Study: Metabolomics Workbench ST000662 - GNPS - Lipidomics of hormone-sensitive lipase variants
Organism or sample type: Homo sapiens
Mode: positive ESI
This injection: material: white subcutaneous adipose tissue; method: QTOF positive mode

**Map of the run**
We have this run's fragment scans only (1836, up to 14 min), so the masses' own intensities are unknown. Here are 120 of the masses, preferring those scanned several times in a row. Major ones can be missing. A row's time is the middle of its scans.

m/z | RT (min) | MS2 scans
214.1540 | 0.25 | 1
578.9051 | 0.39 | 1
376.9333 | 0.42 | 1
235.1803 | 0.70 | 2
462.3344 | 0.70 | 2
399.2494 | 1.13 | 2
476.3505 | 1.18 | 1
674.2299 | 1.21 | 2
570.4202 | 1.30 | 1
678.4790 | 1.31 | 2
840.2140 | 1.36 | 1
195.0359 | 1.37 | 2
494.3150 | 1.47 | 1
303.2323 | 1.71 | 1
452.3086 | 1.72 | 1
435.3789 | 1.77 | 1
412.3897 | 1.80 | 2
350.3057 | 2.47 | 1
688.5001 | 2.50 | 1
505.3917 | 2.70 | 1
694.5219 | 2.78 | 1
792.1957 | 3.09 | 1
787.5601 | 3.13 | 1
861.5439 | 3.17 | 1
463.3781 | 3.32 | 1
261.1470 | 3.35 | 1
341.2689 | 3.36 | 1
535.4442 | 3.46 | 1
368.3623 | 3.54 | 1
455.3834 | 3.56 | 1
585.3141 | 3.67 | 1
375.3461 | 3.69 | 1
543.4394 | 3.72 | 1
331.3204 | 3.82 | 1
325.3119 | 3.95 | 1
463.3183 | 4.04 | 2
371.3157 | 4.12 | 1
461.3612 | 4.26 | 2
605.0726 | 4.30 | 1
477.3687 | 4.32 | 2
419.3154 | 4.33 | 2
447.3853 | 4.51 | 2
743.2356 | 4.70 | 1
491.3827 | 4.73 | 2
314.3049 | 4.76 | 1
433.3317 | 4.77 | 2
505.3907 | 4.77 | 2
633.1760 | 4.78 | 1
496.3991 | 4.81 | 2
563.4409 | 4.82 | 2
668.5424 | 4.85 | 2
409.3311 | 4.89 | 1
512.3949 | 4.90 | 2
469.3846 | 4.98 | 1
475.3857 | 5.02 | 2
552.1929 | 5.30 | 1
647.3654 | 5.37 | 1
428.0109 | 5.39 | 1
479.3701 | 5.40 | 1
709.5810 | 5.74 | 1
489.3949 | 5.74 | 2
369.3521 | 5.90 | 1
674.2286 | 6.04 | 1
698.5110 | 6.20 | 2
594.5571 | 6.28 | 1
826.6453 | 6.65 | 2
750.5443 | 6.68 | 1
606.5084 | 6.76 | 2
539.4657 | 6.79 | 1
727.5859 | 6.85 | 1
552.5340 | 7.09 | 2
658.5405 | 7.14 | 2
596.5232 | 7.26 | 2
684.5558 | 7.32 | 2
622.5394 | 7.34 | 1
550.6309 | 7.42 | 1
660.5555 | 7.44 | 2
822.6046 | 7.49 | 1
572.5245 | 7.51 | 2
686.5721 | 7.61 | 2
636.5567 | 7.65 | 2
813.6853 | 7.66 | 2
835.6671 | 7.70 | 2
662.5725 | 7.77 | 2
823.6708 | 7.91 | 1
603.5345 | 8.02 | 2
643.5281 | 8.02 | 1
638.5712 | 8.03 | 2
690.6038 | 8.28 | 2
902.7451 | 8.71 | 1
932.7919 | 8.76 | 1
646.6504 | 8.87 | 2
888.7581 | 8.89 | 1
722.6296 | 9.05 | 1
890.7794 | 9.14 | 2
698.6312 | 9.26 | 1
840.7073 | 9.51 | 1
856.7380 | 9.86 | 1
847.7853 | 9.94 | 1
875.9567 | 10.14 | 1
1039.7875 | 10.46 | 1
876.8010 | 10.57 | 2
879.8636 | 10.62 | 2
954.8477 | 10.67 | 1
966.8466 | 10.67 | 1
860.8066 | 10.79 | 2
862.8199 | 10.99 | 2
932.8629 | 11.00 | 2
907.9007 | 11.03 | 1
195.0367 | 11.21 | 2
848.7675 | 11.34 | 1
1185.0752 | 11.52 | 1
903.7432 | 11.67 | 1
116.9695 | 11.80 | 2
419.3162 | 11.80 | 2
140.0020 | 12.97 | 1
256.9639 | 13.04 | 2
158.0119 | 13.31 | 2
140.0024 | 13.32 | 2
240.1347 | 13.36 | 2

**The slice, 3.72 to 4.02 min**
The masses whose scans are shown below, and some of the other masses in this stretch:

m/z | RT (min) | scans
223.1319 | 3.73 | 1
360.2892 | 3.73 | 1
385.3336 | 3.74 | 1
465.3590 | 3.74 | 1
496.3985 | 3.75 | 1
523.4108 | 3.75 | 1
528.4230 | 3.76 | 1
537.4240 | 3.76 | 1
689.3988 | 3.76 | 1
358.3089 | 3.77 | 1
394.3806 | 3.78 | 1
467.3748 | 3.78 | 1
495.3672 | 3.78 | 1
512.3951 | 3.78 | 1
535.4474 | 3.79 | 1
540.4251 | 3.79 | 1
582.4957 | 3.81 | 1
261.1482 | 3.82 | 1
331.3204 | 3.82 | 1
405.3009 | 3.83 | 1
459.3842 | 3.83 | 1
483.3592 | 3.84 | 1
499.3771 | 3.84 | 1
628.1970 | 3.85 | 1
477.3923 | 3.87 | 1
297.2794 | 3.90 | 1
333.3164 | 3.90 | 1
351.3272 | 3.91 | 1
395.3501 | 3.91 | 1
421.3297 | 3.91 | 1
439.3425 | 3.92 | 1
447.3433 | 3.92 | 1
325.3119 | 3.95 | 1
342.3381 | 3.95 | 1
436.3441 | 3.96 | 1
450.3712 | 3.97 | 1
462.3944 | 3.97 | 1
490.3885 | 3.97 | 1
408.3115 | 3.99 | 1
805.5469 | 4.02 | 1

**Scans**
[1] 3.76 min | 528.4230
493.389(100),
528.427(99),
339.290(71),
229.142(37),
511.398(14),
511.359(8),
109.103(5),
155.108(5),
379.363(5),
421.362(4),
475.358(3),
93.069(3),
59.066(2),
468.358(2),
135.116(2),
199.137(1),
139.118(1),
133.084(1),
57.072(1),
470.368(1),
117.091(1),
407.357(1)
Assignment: Losses from the precursor: NH3 to 511.398, H2O + NH3 to 493.389. No formula scored well. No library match.

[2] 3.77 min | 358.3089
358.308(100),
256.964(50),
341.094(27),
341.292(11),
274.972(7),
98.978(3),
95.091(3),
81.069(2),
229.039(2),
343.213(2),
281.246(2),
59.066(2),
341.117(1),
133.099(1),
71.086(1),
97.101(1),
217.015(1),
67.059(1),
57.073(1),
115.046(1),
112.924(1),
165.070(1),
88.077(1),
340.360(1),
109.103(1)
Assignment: The ion is C22H41NNaO+. Another ion of the same compound would help confirm this.

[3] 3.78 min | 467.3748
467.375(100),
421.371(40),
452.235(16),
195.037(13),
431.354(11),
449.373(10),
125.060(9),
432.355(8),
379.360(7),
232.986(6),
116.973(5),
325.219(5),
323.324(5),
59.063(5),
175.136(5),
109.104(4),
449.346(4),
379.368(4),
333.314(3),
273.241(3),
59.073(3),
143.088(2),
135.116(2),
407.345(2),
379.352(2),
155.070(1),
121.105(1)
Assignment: Tentative composition C28H51O5+. A better scan would help confirm this.

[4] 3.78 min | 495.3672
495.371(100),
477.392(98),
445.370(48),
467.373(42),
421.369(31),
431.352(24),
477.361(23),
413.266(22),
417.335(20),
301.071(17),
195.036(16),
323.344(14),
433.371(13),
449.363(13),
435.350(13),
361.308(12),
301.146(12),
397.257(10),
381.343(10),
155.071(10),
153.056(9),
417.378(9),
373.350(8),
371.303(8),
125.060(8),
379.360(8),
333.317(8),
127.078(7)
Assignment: Tentative composition C29H51O6+. A better scan would help confirm this.

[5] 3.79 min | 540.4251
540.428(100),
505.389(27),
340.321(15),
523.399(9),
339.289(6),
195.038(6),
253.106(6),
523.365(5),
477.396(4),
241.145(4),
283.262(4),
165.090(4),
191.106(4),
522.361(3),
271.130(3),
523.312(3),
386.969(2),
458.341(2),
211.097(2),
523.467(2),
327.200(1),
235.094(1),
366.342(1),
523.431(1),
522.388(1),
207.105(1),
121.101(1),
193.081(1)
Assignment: Tentative composition C31H58NO6+. (p = 0.80).
Peaks: m/z 121.101 C9H13+; m/z 211.097 C11H15O4+; m/z 241.145 C13H21O4+; m/z 339.289 C21H39O3+; m/z 340.321 C21H42NO2+; m/z 477.396 C30H53O4+ loss of CH5NO2; m/z 505.389 C31H53O5+ loss of H2O + NH3; m/z 523.399 C31H55O6+ loss of NH3; m/z 540.428 precursor

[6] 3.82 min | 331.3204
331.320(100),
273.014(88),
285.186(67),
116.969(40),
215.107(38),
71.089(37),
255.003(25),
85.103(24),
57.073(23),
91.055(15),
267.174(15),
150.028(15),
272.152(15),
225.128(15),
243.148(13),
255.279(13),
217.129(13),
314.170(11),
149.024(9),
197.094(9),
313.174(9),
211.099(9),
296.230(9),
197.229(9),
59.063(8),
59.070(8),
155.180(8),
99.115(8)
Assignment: Low-mass fragments fit 155.180 C11H23+, 91.055 C7H7+. Possible markers: 91.055 (benzyl or tropylium). No formula scored well. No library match.

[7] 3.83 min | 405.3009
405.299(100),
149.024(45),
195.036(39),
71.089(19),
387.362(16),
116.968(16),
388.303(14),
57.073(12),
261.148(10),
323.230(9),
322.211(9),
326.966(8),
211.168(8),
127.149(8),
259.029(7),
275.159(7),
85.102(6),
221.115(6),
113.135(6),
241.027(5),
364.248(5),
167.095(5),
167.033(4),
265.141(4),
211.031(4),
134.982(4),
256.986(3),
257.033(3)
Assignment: Low-mass fragments fit 127.149 C9H19+. No formula scored well. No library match.

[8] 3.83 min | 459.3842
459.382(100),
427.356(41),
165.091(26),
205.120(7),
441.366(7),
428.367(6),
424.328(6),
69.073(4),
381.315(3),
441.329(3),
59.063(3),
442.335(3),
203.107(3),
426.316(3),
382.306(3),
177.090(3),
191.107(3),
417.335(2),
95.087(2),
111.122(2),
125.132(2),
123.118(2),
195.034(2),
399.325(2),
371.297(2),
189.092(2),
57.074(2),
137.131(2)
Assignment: Tentative composition C30H51O3+. (p = 0.53).
Structure candidates for C30H50O3 [M+H]+, most likely first: CC(=O)C(C)CCCC(C)CCCC(C)CCCC1(C)CCc2c(C)c(O)c(C)c(C)c2O1, p=31%; COc1c(C)c(C)c2c(c1C)C(=O)CC(C)(CCCC(C)CCCC(C)CCCC(C)C)O2, p=4%; not listed, p=65%
Peaks: m/z 123.118 C9H15+; m/z 125.132 C9H17+; m/z 165.091 C10H13O2+; m/z 189.092 C12H13O2+; m/z 191.107 C12H15O2+; m/z 203.107 C13H15O2+; m/z 371.297 C25H39O2+ loss of C5H12O; m/z 381.315 C27H41O+; m/z 399.325 C27H43O2+ loss of C3H8O; m/z 417.335 C27H45O3+ loss of C3H6; m/z 427.356 C29H47O2+ loss of CH4O; m/z 428.367 C29H48O2+•; m/z 459.382 precursor

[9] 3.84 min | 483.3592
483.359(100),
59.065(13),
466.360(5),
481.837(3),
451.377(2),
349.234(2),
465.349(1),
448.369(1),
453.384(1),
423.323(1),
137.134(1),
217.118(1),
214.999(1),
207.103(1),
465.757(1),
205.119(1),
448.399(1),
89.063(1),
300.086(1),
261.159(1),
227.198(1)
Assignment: Losses from the precursor: H2O to 465.349. Low-mass fragments fit 137.134 C10H17+. No formula scored well. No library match.

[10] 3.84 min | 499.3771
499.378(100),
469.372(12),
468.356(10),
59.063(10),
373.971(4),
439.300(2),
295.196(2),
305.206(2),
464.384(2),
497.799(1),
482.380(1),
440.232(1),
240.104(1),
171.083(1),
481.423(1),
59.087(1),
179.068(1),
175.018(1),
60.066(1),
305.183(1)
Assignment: Tentative composition C30H52NaO4+. Another ion of the same compound would help confirm this.

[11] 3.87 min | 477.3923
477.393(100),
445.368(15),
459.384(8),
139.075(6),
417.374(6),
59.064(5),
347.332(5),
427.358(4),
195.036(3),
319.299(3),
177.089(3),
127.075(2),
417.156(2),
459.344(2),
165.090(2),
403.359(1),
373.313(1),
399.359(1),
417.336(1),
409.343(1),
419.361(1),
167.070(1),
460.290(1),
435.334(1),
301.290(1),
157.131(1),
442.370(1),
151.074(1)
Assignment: Tentative composition C30H53O4+. (p = 0.80).
Peaks: m/z 127.075 C7H11O2+; m/z 139.075 C8H11O2+; m/z 167.070 C9H11O3+; m/z 301.290 C22H37+ loss of C8H16O4; m/z 319.299 C22H39O+ loss of C8H14O3; m/z 347.332 C24H43O+ loss of C6H10O3; m/z 373.313 C25H41O2+ loss of C5H12O2; m/z 403.359 C27H47O2+ loss of C3H6O2; m/z 417.336 C27H45O3+ loss of C3H8O; m/z 417.374 C28H49O2+ loss of C2H4O2; m/z 427.358 C29H47O2+; m/z 445.368 C29H49O3+ loss of CH4O; m/z 459.384 C30H51O3+ loss of H2O; m/z 477.393 precursor

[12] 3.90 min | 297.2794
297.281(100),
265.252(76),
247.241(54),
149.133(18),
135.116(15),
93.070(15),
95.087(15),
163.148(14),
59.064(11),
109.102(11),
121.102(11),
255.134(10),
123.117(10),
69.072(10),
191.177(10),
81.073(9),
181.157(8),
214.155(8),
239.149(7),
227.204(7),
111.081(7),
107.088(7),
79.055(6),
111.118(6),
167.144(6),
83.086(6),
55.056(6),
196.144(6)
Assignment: The ion is C19H37O2+. (p = 1.00).
Peaks: m/z 79.055 C6H7+; m/z 83.086 C6H11+; m/z 93.070 C7H9+; m/z 109.102 C8H13+ loss of C11H24O2; m/z 111.081 C7H11O+ loss of C12H26O; m/z 111.118 C8H15+ loss of C11H22O2; m/z 121.102 C9H13+; m/z 123.117 C9H15+ loss of C10H22O2; m/z 149.133 C11H17+; m/z 163.148 C12H19+; m/z 167.144 C11H19O+ loss of C8H18O; m/z 247.241 C18H31+; m/z 265.252 C18H33O+ loss of CH4O; m/z 297.281 precursor

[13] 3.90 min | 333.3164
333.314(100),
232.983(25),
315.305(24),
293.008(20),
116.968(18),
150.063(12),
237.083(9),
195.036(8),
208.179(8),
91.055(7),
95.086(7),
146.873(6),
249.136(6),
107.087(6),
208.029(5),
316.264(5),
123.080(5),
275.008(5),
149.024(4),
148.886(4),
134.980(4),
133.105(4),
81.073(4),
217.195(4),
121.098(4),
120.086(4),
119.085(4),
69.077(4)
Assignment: Losses from the precursor: H2O to 315.305. Low-mass fragments fit 95.086 C7H11+, 91.055 C7H7+. Possible markers: 91.055 (benzyl or tropylium). No formula scored well. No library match.

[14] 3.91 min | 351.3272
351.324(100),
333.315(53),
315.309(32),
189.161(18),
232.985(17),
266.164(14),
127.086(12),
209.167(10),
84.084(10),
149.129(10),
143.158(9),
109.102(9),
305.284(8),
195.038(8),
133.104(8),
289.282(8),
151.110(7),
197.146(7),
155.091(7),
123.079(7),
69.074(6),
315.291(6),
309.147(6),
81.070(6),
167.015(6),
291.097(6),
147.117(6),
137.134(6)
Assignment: Tentative composition C23H43O2+. A better scan would help confirm this.

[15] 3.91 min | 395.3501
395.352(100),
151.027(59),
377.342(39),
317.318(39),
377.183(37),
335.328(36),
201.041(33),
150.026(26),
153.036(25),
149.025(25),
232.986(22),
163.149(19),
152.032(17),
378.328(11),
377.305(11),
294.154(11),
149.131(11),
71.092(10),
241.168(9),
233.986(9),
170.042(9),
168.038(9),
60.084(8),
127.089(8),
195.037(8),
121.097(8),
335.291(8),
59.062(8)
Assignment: Losses from the precursor: H2O to 377.342. Low-mass fragments fit 163.149 C12H19+, 121.097 C4H13N2O2+. No formula scored well. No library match.

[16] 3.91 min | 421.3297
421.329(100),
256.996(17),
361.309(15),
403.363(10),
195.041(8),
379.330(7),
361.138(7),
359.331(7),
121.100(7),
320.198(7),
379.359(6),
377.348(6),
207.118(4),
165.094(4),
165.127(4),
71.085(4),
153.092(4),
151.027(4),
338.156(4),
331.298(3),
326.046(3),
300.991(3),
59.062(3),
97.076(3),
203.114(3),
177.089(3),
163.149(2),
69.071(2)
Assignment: Losses from the precursor: C2H4O2 to 361.309. Low-mass fragments fit 163.149 C12H19+, 97.076 C5H9N2+, 71.085 C5H11+, 69.071 C5H9+. No formula scored well. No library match.

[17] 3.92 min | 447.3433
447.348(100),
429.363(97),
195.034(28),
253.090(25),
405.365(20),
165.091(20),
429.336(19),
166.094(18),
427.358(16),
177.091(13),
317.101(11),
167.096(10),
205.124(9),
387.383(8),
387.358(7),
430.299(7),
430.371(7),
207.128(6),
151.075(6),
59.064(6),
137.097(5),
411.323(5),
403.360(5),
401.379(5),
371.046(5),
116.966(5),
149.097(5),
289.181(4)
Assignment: Low-mass fragments fit 149.097 C10H13O+, 137.097 C9H13O+. No formula scored well. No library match.

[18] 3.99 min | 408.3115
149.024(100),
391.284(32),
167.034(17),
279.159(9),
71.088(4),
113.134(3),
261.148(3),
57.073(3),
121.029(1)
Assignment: Ion C24H42NO4+, likely [M+NH4]+ of C24H38O4; structure open. (p = 0.87).
Peaks: m/z 149.024 C8H5O3+; m/z 167.034 C8H7O4+; m/z 279.159 C16H23O4+ loss of C8H19N; m/z 391.284 C24H39O4+ loss of NH3

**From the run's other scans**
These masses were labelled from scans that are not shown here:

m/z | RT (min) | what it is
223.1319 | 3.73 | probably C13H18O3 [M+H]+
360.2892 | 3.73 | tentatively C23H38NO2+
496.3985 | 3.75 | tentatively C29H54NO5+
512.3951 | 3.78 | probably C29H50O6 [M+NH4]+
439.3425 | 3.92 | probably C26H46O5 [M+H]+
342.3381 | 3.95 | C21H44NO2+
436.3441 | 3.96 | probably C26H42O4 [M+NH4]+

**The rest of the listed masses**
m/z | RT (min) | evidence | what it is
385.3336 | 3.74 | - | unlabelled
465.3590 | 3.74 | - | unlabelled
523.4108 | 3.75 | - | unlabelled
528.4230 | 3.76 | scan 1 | unlabelled
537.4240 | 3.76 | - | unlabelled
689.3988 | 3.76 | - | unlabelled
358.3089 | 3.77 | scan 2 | probably C22H41NNaO+
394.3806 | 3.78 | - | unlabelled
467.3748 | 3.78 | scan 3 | tentatively C28H51O5+
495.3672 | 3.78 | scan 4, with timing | probably [M+H]+ of the molecule that gives 512.3951 (C29H50O6)
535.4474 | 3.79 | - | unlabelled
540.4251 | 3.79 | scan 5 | tentatively C31H58NO6+
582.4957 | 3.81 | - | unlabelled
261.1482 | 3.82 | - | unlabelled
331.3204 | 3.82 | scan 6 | unlabelled
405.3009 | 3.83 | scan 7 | unlabelled
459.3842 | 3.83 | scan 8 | tentatively C30H51O3+
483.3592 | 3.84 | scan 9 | unlabelled
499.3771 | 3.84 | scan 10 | tentatively C30H52NaO4+
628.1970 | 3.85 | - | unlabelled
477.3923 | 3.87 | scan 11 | tentatively C30H53O4+
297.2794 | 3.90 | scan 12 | C19H37O2+
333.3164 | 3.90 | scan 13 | unlabelled
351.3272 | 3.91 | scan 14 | tentatively C23H43O2+
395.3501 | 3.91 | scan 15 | unlabelled
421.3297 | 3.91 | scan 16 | unlabelled
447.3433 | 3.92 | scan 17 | unlabelled
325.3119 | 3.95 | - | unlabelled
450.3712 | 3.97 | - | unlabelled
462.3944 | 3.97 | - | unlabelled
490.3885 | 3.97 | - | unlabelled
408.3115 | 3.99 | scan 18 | probably C24H38O4 [M+NH4]+
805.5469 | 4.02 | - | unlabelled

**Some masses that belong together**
- At 3.78 min, 2 masses probably come from one molecule, C29H50O6: 512.3951 [M+NH4]+ and 495.3672 [M+H]+.